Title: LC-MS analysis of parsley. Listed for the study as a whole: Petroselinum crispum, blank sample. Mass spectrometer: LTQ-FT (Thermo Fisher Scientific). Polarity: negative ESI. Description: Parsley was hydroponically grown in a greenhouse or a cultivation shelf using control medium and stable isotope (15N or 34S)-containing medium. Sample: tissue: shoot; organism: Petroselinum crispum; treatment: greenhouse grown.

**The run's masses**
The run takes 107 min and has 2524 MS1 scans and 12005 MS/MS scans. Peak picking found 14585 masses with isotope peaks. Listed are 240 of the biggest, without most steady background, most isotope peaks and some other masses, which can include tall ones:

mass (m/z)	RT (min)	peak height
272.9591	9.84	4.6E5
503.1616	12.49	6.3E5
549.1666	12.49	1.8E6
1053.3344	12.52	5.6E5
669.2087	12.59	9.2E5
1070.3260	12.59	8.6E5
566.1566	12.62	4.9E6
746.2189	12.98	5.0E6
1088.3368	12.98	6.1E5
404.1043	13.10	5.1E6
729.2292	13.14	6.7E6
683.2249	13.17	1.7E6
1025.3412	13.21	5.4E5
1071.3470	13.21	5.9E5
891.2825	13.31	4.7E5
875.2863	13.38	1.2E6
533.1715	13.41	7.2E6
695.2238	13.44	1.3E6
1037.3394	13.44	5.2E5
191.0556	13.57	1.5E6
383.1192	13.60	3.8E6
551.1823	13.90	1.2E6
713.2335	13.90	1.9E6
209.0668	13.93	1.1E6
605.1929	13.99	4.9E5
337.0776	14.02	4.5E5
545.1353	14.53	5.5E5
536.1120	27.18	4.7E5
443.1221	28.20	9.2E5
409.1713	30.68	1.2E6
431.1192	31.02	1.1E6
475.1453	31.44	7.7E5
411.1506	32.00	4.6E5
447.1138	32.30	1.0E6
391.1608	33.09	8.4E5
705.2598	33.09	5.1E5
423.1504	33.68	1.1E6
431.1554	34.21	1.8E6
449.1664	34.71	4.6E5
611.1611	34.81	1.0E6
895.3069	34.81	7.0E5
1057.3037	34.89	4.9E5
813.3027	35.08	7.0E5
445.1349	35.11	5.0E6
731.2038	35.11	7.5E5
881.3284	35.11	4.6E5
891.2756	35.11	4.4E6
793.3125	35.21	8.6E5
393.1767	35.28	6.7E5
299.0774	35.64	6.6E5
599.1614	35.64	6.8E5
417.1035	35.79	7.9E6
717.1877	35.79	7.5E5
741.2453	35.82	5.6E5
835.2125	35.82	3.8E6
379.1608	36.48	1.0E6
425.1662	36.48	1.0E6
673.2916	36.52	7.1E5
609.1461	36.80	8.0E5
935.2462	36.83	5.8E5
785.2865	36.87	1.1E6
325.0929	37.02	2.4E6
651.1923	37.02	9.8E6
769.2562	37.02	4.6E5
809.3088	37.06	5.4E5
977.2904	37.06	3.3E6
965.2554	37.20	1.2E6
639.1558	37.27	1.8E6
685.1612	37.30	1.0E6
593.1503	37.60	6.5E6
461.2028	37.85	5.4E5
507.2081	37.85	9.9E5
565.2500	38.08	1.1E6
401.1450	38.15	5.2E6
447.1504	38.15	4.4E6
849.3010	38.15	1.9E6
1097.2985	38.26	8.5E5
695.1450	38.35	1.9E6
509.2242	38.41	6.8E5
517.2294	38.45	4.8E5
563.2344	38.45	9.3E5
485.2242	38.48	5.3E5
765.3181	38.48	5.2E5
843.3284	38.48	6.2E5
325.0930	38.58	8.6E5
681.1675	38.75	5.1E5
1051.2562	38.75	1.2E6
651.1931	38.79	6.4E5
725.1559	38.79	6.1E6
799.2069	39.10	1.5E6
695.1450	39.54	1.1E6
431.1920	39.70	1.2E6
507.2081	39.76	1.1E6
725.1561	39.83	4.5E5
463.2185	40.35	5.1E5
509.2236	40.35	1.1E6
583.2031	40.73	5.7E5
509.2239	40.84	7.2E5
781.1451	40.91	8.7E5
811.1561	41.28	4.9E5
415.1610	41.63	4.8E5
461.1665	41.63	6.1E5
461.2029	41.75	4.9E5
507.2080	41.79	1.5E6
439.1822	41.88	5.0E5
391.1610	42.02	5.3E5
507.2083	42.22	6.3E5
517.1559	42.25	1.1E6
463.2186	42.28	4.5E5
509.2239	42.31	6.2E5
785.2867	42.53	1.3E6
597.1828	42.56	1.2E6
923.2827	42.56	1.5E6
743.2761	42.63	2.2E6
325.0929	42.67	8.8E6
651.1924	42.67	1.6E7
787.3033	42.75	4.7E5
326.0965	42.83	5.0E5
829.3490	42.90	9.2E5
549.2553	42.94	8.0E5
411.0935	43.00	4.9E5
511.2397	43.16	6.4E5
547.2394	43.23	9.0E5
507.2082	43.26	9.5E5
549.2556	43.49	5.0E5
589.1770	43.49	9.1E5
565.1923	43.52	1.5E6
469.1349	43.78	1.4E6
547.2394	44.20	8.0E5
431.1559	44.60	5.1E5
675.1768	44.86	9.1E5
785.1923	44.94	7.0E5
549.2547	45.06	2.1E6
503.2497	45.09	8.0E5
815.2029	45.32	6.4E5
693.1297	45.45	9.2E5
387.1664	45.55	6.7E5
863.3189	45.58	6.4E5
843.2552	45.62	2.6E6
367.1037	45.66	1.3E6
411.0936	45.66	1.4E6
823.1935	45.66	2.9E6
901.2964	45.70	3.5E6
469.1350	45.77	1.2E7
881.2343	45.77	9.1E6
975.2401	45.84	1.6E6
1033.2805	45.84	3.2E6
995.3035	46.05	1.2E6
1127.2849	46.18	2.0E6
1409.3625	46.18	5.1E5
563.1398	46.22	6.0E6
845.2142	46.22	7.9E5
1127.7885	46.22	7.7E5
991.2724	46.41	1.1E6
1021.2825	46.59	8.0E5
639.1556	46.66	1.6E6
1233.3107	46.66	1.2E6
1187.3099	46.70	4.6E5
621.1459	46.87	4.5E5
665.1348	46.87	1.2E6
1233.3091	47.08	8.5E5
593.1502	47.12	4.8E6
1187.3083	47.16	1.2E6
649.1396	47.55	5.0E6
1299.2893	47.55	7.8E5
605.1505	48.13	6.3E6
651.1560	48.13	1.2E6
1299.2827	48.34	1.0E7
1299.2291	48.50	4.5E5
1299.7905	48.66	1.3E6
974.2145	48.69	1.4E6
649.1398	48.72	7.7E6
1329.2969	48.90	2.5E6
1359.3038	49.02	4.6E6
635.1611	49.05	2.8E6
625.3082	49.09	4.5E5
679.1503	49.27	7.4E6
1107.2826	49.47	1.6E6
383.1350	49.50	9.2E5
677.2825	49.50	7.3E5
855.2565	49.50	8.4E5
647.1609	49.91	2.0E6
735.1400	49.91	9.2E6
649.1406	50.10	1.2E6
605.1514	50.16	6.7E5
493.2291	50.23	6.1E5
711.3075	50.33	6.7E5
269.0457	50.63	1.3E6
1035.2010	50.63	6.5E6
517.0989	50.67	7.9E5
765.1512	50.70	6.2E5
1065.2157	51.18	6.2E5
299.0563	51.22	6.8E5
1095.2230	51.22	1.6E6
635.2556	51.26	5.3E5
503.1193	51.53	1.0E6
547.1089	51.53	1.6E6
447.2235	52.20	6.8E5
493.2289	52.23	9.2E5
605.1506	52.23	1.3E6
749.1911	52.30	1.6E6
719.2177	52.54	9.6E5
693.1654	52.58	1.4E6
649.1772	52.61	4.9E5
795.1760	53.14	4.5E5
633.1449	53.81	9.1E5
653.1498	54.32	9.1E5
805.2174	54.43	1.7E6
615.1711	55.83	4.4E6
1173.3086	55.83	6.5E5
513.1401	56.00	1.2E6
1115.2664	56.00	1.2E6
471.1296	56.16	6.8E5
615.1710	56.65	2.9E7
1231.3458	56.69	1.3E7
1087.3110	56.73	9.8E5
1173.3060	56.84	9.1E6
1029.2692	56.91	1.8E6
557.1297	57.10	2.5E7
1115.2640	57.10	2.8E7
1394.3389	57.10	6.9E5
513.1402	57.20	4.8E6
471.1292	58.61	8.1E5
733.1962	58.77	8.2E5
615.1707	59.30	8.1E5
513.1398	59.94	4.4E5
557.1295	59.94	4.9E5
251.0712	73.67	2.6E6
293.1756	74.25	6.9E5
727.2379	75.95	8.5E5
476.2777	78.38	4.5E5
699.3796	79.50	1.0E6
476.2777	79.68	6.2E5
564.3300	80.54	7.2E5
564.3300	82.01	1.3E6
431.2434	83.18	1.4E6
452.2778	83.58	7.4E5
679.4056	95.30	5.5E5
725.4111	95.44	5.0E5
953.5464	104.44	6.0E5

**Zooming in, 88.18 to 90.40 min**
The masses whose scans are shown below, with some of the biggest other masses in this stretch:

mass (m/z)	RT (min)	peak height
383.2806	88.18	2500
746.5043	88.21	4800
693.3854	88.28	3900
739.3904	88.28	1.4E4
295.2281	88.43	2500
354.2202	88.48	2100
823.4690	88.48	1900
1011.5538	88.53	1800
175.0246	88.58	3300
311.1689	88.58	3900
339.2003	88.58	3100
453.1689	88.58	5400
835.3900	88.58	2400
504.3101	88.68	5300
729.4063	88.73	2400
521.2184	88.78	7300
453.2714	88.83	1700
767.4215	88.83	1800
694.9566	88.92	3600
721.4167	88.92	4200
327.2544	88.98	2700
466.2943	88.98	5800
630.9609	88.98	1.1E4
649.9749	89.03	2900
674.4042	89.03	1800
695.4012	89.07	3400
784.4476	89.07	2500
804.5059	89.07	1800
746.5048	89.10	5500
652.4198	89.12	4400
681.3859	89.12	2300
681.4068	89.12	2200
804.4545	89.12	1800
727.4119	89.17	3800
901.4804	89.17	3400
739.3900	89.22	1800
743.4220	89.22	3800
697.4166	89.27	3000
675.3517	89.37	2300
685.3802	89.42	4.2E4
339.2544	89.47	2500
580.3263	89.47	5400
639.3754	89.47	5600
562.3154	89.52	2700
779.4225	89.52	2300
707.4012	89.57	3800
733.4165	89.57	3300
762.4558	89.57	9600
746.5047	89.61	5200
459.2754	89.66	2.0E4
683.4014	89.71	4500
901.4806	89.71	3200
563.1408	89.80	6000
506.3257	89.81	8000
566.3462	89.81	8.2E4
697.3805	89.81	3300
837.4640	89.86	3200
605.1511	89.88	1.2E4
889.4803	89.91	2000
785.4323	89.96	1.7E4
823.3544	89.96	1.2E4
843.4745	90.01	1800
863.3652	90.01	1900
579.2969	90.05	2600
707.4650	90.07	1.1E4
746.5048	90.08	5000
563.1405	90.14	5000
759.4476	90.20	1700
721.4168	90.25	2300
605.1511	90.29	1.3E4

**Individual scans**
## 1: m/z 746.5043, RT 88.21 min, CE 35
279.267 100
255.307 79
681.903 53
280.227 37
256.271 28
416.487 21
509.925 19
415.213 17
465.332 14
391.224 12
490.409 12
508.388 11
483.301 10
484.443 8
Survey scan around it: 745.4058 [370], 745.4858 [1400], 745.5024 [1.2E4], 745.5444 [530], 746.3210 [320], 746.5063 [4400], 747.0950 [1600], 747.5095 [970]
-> Ion formula probably C40H74O10P-. What was isolated is the M+1 isotope of that ion.

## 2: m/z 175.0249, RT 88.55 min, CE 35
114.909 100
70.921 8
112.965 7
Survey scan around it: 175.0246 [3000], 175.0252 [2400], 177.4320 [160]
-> Ion formula probably C6H7O6-. Much of the strong signal is not assigned to this ion.

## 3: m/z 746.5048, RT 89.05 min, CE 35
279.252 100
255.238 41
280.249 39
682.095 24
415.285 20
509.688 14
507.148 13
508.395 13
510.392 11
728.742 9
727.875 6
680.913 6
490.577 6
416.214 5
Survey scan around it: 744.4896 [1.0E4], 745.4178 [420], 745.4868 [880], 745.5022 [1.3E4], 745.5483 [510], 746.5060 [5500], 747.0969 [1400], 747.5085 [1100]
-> Ion formula probably C40H74O10P-. What was isolated is the M+1 isotope of that ion.

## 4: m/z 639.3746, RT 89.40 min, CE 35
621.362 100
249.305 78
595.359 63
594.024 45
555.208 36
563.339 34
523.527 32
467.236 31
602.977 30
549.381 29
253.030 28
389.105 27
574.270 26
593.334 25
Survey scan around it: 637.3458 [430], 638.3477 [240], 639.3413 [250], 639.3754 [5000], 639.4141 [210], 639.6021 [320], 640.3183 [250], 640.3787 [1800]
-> Ion formula probably C34H55O11-. Much of the strong signal is not assigned to this ion.

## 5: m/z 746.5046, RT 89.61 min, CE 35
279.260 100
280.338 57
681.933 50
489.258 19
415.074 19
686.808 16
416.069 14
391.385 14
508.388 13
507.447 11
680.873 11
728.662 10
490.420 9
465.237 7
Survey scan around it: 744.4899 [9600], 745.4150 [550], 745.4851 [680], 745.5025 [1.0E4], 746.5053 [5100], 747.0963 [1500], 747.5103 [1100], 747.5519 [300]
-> Ion formula probably C40H74O10P-. What was isolated is the M+1 isotope of that ion.

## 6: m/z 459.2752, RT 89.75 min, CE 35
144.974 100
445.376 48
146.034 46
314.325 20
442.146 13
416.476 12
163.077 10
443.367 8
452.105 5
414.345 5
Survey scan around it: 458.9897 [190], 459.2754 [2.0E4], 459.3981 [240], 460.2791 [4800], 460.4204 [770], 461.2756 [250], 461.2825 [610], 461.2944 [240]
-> Ion formula probably C27H39O6-. This scan alone may not settle the call. Much of the strong signal is not assigned to this ion.

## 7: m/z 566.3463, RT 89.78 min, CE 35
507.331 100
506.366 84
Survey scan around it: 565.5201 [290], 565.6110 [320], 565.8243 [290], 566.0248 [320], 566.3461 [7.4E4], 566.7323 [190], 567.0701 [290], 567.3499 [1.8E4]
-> Ion formula probably C27H53NO9P-. This scan alone may not settle the call.

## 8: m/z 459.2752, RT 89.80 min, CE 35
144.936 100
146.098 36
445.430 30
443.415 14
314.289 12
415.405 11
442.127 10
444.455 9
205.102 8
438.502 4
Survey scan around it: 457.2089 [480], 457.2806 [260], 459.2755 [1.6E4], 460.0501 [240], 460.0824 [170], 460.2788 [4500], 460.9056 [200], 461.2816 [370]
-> Ion formula probably C27H39O6-. This scan alone may not settle the call. Much of the strong signal is not assigned to this ion.

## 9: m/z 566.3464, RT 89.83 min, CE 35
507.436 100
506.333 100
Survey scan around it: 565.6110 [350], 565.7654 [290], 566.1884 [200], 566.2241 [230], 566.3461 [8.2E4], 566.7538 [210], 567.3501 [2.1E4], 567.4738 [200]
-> Ion formula probably C27H53NO9P-. This scan alone may not settle the call. Much of the strong signal is not assigned to this ion.

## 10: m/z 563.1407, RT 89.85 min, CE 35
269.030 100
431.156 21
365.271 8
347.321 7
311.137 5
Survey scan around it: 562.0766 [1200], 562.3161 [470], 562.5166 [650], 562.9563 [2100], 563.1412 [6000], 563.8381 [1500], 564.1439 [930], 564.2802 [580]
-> C26H27O14-; most likely C26H28O14 as [M-H]-. No structure assigned. This scan alone may not settle the call.
Peak formulas, by exact mass: 269.030 = C11H9O8-
Candidates for C26H28O14 [M-H]-, with the chance of each: Apiin, O=c1cc(-c2ccc(O)cc2)oc2cc(OC3OC(CO)C(O)C(O)C3OC3OCC(O)(CO)C3O)cc(O)c12 (0.16); something else (0.84)

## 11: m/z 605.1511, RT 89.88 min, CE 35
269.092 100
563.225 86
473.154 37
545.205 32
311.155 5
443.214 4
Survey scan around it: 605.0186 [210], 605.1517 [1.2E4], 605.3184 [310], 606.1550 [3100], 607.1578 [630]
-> Ion formula probably C28H29O15-. This scan alone may not settle the call. Much of the strong signal is not assigned to this ion.

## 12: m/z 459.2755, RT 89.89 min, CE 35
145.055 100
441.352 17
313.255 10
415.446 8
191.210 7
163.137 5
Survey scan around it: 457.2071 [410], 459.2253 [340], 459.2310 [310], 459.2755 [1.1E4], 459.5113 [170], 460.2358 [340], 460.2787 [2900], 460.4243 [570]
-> Ion formula probably C27H39O6-. This scan alone may not settle the call. Much of the strong signal is not assigned to this ion.

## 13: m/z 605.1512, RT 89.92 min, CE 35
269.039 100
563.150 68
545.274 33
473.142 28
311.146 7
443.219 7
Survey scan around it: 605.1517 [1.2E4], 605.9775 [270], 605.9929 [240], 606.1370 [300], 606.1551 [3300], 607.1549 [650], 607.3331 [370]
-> Ion formula probably C28H29O15-. This scan alone may not settle the call.

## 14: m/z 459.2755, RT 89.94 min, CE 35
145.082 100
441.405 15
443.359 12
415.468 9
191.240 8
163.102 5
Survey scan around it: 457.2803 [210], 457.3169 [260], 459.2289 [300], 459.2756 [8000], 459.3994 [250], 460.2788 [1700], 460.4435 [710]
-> Ion formula probably C27H39O6-. This scan alone may not settle the call. Much of the strong signal is not assigned to this ion.

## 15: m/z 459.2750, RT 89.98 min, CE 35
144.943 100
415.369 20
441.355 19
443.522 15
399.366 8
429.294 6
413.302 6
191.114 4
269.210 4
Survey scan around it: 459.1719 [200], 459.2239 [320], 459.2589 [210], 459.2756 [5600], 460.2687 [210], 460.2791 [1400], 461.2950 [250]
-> Ion formula probably C27H39O6-. This scan alone may not settle the call. Much of the strong signal is not assigned to this ion.

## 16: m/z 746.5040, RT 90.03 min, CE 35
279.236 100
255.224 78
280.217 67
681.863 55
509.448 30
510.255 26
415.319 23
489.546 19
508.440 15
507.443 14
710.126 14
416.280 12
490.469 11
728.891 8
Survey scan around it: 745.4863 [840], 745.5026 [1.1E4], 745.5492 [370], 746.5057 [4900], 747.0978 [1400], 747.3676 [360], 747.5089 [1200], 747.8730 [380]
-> Ion formula probably C40H74O10P-. What was isolated is the M+1 isotope of that ion.

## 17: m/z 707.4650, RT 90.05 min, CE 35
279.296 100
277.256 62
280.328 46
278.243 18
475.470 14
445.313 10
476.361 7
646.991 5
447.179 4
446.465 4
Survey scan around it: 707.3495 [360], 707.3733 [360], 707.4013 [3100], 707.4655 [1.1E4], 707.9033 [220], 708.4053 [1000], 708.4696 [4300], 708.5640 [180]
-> Ion formula probably C38H69NaO8P-. This ion alone may not settle the call. Much of the strong signal is not assigned to this ion.

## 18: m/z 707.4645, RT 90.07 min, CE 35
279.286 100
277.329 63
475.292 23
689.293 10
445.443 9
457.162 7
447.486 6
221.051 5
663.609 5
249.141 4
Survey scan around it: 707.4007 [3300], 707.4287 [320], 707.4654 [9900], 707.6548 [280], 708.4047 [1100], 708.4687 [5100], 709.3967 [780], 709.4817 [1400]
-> Ion formula probably C38H69NaO8P-. This ion alone may not settle the call. Much of the strong signal is not assigned to this ion.

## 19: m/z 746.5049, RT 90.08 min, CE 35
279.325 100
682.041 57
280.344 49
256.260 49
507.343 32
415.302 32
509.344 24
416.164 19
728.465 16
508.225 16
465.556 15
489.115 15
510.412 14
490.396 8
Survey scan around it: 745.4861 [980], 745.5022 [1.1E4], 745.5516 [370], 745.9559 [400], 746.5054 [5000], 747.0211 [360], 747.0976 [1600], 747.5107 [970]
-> Ion formula probably C40H74O10P-. What was isolated is the M+1 isotope of that ion.

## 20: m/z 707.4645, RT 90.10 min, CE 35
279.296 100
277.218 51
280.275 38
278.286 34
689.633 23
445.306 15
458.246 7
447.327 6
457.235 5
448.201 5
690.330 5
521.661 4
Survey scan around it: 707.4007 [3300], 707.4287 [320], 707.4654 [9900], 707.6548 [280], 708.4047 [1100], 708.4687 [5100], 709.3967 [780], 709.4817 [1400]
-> Ion formula probably C38H69NaO8P-. This ion alone may not settle the call. Much of the strong signal is not assigned to this ion.

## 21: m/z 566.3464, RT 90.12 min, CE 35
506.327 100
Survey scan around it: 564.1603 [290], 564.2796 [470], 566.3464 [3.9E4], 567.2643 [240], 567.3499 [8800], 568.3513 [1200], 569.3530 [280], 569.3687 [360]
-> Ion formula probably C27H53NO9P-. Class: Glycerophospholipids. This scan alone may not settle the call.
Peak formulas, by exact mass: 506.327 = C25H49NO7P-

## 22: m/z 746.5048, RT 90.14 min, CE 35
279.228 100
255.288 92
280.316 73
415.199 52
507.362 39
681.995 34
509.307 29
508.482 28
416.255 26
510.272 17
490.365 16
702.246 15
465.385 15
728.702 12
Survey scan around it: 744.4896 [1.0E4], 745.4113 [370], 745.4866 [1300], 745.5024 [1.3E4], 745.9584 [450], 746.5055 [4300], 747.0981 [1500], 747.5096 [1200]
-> Ion formula probably C40H74O10P-. What was isolated is the M+1 isotope of that ion.

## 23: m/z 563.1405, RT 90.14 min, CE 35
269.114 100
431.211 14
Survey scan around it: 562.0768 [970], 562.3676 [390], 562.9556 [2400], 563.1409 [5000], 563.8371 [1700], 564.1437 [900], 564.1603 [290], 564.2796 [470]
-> Ion formula C26H27O14-; adduct and structure open. This scan alone may not settle the call. Much of the strong signal is not assigned to this ion.

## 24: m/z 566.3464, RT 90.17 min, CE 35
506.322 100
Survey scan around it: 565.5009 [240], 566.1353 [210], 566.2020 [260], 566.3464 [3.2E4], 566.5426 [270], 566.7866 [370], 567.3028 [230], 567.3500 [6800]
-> Ion formula probably C27H53NO9P-. This scan alone may not settle the call.

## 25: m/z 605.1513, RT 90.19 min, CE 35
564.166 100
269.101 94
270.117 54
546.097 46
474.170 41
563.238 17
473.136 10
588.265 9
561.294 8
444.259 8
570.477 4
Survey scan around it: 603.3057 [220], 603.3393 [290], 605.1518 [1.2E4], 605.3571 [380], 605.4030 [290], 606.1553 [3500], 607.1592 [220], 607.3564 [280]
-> Ion formula probably C28H29O15-. This scan alone may not settle the call. Much of the strong signal is not assigned to this ion.

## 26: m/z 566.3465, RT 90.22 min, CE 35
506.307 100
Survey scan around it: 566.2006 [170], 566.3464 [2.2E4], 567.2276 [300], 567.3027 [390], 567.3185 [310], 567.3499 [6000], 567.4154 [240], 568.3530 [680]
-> Ion formula probably C27H53NO9P-. This scan alone may not settle the call. Much of the strong signal is not assigned to this ion.

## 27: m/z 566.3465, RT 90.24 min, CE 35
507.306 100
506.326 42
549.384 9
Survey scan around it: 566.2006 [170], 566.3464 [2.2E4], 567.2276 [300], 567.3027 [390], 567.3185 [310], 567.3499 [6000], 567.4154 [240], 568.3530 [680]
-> Ion formula probably C27H53NO9P-. This scan alone may not settle the call.

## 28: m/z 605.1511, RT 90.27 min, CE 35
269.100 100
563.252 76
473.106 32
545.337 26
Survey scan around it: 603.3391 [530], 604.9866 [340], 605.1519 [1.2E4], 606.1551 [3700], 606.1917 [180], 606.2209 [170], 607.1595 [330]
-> Ion formula probably C28H29O15-. This scan alone may not settle the call.

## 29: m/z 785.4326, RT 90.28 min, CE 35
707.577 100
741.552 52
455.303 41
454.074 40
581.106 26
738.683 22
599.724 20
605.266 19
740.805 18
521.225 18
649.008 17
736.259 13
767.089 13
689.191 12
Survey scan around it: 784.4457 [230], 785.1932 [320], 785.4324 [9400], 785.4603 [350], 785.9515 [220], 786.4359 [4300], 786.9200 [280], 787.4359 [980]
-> Ion formula probably C40H65O15-. Much of the strong signal is not assigned to this ion.

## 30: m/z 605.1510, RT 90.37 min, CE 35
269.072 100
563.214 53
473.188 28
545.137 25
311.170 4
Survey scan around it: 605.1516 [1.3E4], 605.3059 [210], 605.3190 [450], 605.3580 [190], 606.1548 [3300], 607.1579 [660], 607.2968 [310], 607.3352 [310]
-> Ion formula probably C28H29O15-. This scan alone may not settle the call. Much of the strong signal is not assigned to this ion.

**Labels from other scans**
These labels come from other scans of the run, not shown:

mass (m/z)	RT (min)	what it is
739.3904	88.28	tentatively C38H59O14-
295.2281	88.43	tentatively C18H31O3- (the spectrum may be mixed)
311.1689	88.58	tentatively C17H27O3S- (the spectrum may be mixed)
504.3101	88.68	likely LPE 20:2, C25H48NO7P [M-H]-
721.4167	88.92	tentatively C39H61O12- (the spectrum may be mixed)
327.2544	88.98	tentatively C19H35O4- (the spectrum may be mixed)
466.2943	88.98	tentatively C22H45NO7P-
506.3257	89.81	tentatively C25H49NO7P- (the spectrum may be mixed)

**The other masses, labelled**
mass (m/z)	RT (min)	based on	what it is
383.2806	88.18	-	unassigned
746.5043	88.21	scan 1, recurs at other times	perhaps an isotope peak of C40H74O10P- (perhaps background, or a peak's tail)
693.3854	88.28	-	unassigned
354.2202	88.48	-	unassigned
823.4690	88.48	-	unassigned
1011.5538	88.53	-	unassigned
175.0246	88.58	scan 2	tentatively C6H7O6- (the spectrum may be mixed)
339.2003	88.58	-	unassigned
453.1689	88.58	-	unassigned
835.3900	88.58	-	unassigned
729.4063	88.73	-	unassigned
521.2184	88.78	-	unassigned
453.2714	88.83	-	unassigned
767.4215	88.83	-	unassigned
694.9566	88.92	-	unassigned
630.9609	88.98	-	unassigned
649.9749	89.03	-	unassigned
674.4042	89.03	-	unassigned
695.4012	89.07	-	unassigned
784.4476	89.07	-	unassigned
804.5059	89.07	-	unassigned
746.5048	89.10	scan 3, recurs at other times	perhaps an isotope peak of C40H74O10P- (perhaps background, or a peak's tail)
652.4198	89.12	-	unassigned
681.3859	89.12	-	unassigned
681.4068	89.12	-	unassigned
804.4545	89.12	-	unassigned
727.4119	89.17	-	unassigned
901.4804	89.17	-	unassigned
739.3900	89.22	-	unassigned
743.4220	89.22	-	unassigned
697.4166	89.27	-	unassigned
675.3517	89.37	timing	probably [M+Cl]- of the molecule that gives 639.3754 (tentatively C34H56O11)
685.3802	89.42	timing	probably [M+HCOO]- of the molecule that gives 639.3754 (tentatively C34H56O11)
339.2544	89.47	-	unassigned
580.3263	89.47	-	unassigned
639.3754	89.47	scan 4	tentatively C34H55O11- (the spectrum may be mixed), which with 685.3802 and 675.3517 fits [M-H]- of C34H56O11
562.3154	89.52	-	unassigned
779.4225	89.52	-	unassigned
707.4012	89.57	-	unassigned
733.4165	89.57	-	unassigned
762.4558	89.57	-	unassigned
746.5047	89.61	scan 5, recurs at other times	perhaps an isotope peak of C40H74O10P- (perhaps background, or a peak's tail)
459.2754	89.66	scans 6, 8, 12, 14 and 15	tentatively C27H39O6- (the spectrum may be mixed)
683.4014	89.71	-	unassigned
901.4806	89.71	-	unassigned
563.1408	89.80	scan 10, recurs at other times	probably C26H28O14 [M-H]- (perhaps background, or a peak's tail)
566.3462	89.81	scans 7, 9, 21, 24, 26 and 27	tentatively C27H53NO9P-
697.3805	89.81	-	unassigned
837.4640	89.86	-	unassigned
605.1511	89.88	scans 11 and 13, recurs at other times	tentatively C28H29O15- (the spectrum may be mixed) (perhaps background, or a peak's tail)
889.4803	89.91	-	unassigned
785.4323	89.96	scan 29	tentatively C40H65O15- (the spectrum may be mixed)
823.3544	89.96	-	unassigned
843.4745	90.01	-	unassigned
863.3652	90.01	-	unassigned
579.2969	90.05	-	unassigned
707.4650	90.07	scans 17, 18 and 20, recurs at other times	tentatively C38H69NaO8P- (the spectrum may be mixed) (perhaps background, or a peak's tail)
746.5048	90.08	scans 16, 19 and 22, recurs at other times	perhaps an isotope peak of C40H74O10P- (perhaps background, or a peak's tail)
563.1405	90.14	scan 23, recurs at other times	probably C26H27O14- (the spectrum may be mixed) (perhaps background, or a peak's tail)
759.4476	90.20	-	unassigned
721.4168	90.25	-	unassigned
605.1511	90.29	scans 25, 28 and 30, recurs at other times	tentatively C28H29O15- (the spectrum may be mixed) (perhaps background, or a peak's tail)

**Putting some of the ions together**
- At 89.47 min, 3 masses probably come from one molecule, C34H56O11: 639.3754 [M-H]-, 685.3802 [M+HCOO]- and 675.3517 [M+Cl]-.